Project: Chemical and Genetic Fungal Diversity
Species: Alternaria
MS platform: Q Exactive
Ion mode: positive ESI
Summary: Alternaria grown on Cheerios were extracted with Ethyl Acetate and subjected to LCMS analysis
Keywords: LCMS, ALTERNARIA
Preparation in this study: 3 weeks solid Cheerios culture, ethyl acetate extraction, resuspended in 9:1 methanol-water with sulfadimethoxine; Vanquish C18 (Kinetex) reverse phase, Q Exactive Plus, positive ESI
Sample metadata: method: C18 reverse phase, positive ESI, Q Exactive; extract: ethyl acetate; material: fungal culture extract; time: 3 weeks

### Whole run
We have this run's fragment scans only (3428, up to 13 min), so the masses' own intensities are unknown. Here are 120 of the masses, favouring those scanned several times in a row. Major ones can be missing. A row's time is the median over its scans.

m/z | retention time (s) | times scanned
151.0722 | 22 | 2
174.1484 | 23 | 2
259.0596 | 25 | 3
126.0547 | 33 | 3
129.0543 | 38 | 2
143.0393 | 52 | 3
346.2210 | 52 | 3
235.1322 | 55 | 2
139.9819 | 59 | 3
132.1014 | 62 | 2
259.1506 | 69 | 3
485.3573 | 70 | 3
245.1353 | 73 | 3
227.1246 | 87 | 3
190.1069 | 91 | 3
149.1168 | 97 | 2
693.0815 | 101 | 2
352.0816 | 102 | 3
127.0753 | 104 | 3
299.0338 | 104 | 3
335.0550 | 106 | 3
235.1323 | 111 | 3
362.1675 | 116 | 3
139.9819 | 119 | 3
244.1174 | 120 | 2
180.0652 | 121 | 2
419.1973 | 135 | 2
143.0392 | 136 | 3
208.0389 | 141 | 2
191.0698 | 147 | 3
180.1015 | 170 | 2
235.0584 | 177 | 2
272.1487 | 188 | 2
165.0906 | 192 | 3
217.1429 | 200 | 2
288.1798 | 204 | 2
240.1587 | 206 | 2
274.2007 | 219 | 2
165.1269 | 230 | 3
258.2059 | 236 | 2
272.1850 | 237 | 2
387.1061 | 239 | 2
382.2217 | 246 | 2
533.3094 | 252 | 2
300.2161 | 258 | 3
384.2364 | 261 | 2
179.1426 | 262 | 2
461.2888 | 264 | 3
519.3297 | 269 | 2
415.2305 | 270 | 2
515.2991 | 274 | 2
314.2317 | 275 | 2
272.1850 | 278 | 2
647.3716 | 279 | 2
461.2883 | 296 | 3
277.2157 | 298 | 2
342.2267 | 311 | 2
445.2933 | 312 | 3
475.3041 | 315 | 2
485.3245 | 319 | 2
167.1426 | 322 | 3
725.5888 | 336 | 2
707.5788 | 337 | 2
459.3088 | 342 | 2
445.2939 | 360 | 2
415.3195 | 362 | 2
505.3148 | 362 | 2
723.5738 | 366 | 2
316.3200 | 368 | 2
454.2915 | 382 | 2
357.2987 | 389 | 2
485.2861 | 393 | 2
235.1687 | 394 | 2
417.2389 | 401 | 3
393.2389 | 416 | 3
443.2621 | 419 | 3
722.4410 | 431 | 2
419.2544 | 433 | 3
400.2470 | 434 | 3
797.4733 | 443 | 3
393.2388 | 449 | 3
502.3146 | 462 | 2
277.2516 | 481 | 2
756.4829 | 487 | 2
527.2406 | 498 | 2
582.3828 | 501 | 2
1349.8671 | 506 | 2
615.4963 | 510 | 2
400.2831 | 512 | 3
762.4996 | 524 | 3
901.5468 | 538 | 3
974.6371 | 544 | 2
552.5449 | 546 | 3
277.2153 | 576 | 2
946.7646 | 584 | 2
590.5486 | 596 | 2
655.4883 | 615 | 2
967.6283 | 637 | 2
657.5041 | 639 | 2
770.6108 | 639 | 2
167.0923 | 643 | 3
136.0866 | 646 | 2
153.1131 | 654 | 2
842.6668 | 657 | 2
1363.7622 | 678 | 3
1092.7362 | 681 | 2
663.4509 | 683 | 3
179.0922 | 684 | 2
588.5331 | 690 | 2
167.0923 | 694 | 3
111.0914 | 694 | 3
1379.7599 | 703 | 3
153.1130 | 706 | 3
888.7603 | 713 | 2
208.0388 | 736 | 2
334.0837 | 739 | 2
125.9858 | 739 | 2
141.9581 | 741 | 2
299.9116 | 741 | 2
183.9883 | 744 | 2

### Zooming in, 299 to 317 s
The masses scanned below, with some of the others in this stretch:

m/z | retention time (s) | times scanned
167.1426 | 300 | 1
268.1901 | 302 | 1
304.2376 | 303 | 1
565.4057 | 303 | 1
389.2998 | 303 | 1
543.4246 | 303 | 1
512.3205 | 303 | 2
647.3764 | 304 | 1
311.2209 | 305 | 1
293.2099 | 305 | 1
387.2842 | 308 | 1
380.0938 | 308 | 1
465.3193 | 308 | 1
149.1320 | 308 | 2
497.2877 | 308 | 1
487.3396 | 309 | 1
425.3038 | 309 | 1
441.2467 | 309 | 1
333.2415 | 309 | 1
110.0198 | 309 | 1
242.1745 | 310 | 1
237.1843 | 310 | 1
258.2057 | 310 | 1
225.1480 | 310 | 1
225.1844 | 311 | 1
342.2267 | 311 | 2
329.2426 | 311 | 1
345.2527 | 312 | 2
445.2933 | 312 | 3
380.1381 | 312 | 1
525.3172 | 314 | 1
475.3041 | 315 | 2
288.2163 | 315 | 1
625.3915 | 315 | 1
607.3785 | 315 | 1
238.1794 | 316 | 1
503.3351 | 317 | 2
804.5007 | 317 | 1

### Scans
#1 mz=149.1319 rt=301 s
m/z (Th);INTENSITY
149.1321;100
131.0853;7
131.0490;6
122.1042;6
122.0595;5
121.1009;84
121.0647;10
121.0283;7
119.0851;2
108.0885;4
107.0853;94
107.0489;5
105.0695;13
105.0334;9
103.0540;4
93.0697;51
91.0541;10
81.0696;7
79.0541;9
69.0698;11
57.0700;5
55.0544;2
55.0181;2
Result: Assigned product ions: 107.0853 C8H11+, 93.0697 C7H9+. The ion is C11H17+. Confidence 1.00.

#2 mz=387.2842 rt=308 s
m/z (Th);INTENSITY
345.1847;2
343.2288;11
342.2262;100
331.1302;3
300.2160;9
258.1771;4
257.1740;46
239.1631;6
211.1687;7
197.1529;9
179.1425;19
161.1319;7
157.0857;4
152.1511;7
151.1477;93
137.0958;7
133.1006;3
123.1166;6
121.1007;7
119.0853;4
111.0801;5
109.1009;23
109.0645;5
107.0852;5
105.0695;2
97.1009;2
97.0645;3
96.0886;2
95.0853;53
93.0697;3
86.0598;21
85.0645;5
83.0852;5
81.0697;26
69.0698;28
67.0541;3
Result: Precursor loses C2H7N to 342.2262. Ranked ion formulas (unconfirmed): C20H39N2O5+, score 0.75. The first would be C20H38N2O5 as [M+H]+. If C20H39N2O5+: assigned product ions: 342.2262 C18H32NO5+, 151.1477 C11H19+.

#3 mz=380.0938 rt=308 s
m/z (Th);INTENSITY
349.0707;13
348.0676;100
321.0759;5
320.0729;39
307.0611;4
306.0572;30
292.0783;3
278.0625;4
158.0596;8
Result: Precursor loses CH4O to 348.0676, C2H4O2 to 320.0729. Ranked ion formulas (unconfirmed): C21H18NO4S+, score 0.57. If C21H18NO4S+: assigned ions: 348.0676 C20H14NO3S+, 320.0729 C19H14NO2S+, 306.0572 C18H12NO2S+.

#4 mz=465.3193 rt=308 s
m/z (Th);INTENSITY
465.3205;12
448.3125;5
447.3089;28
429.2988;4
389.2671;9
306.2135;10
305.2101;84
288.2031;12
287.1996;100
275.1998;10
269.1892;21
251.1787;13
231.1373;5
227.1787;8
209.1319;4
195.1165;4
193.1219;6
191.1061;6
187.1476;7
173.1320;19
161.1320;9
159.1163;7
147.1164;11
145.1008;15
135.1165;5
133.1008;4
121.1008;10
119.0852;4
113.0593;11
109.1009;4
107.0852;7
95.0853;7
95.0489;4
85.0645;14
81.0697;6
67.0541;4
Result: Fragments: 447.3089 C27H43O5+, 305.2101 C19H29O3+, 287.1996 C19H27O2+, 173.1320 C13H17+, 145.1008 C11H13+, 85.0645 C5H9O+. The ion is C27H45O6+. Confidence 1.00. Class: Steroids and steroid derivatives.

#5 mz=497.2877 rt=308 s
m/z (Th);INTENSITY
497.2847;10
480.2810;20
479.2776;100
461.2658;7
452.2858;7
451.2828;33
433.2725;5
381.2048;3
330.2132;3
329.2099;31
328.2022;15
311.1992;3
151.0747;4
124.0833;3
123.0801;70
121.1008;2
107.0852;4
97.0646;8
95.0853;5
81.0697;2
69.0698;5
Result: Peaks explained: 479.2776 C30H39O5+, 451.2828 C29H39O4+, 329.2099 C21H29O3+, 123.0801 C8H11O+. The ion is C30H41O6+. Confidence 1.00.

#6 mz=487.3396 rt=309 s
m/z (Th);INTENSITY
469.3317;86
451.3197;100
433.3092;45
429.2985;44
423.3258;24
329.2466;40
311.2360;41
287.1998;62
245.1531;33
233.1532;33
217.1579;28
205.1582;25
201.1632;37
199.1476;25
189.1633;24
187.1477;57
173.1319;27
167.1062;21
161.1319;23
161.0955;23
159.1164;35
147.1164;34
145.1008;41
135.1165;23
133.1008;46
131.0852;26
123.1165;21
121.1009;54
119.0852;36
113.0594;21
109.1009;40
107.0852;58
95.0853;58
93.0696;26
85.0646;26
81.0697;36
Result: Fragment formulas: 469.3317 C30H45O4+, 451.3197 C30H43O3+. The ion is C30H47O5+. Confidence 1.00.

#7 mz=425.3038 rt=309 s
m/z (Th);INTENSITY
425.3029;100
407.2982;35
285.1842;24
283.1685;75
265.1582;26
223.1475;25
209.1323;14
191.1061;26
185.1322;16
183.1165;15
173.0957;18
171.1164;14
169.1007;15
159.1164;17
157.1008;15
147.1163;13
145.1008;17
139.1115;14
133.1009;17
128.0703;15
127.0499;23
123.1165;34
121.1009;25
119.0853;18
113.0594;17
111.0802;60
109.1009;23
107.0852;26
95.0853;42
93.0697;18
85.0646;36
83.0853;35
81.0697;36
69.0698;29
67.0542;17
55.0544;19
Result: Peaks explained: 283.1685 C19H23O2+, 111.0802 C7H11O+, 95.0853 C7H11+, 81.0697 C6H9+. The ion is C28H41O3+. Confidence 0.99.

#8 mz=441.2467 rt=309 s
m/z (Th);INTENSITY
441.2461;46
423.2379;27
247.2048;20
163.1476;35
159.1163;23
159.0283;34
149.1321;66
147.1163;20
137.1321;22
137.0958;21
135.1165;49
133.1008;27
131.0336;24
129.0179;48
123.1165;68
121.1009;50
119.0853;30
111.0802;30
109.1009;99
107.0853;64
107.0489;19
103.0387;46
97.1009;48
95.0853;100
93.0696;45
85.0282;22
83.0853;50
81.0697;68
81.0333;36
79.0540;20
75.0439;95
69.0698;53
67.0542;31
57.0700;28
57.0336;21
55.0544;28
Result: Best ion formula, uncertain: C23H37O8+. This ion alone may not settle the call. Confidence 0.83.

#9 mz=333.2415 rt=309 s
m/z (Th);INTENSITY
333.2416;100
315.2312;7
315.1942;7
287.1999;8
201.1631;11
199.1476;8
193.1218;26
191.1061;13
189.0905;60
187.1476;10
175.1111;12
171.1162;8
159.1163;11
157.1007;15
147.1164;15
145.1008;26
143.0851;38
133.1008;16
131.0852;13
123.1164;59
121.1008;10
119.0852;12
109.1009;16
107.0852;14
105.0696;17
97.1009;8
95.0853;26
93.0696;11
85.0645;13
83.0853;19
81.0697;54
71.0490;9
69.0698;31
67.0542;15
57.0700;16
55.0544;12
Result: Fragments: 189.0905 C12H13O2+, 143.0851 C11H11+, 81.0697 C6H9+. The ion is C21H33O3+. Confidence 1.00.

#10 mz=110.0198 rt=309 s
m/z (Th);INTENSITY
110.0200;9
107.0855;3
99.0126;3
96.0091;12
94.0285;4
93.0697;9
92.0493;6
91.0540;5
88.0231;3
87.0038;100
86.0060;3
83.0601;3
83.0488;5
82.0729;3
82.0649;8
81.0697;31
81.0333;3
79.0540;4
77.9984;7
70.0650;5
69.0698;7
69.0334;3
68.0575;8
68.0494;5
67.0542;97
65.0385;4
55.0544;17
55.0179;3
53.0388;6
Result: No annotation.

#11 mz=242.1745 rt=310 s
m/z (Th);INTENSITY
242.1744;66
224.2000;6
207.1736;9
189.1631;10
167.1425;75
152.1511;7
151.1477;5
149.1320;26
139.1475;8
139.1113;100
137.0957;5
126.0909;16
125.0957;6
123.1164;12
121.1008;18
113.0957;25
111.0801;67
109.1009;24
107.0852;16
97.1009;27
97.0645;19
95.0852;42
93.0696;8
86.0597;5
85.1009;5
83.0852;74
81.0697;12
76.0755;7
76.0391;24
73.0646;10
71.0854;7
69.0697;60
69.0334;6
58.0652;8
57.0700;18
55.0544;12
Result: Assigned ions: 167.1425 C11H19O+, 139.1113 C9H15O+. Ion C13H24NO3+, likely [M+H]+ of C13H23NO3; structure open. Confidence 0.84.

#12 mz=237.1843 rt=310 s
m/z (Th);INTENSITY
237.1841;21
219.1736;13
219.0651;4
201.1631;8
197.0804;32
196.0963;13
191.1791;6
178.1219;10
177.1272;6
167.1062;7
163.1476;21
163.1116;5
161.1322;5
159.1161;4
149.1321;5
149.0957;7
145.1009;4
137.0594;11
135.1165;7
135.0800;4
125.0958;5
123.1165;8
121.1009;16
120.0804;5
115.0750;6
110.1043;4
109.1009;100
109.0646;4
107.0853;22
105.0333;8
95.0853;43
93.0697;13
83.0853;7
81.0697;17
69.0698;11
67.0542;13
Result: The ion is C15H25O2+. Confidence 1.00.

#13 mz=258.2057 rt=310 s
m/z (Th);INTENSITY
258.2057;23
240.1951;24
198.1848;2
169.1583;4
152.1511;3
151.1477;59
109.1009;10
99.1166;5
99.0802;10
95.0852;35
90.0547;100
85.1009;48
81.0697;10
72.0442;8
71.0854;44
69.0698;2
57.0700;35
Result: Ion C14H28NO3+, likely [M+H]+ of C14H27NO3; structure open. Confidence 0.80.

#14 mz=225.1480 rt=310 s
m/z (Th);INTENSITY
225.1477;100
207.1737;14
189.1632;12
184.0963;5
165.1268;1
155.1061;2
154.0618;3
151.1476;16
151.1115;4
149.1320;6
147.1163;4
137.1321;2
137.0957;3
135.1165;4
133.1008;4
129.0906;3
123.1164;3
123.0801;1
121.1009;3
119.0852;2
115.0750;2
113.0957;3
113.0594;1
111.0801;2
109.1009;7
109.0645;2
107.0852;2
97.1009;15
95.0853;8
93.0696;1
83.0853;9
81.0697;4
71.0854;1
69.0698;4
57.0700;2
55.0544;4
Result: Peaks explained: 151.1476 C11H19+, 97.1009 C7H13+, 95.0853 C7H11+, 83.0853 C6H11+. The ion is C13H21O3+. Confidence 1.00.

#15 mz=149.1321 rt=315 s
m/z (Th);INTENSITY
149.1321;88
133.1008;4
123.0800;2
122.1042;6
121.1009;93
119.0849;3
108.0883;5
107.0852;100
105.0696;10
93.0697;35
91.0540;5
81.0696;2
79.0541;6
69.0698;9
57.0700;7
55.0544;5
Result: Peaks explained: 107.0852 C8H11+, 105.0696 C8H9+, 93.0697 C7H9+, 79.0541 C6H7+, 69.0698 C5H9+, 57.0700 C4H9+. The ion is C11H17+. Confidence 1.00.

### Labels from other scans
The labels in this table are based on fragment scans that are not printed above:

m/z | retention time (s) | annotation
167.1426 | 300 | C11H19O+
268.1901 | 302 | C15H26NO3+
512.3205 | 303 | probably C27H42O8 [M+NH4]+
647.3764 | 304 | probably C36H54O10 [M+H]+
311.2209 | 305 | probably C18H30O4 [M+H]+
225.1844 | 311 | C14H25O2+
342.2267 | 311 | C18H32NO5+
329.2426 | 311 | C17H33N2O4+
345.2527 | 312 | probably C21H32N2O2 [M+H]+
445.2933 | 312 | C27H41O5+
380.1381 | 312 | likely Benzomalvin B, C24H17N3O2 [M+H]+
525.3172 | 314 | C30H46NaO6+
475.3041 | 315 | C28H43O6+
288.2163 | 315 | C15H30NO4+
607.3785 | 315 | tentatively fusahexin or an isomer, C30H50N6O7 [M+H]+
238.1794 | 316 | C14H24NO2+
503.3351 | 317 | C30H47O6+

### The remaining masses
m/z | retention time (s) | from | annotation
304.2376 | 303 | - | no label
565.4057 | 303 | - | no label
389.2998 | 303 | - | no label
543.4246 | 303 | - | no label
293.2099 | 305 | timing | probably [M+H-H2O]+ of the molecule that gives 311.2209 (C18H30O4)
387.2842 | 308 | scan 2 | no label
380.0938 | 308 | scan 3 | no label
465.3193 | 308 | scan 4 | C27H45O6+
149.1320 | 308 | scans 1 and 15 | C11H17+
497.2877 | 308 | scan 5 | C30H41O6+
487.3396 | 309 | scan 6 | C30H47O5+
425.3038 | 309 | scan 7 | C28H41O3+
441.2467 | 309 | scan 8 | tentatively C23H37O8+
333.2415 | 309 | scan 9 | C21H33O3+
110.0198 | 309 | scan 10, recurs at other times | no label (perhaps background, or a peak's tail)
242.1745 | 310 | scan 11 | probably C13H23NO3 [M+H]+
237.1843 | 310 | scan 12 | C15H25O2+
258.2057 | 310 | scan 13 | probably C14H27NO3 [M+H]+
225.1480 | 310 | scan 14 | C13H21O3+
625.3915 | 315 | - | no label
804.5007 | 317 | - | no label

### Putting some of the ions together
- At 305 s, 2 masses probably come from one molecule, C18H30O4: 311.2209 [M+H]+ and 293.2099 [M+H-H2O]+.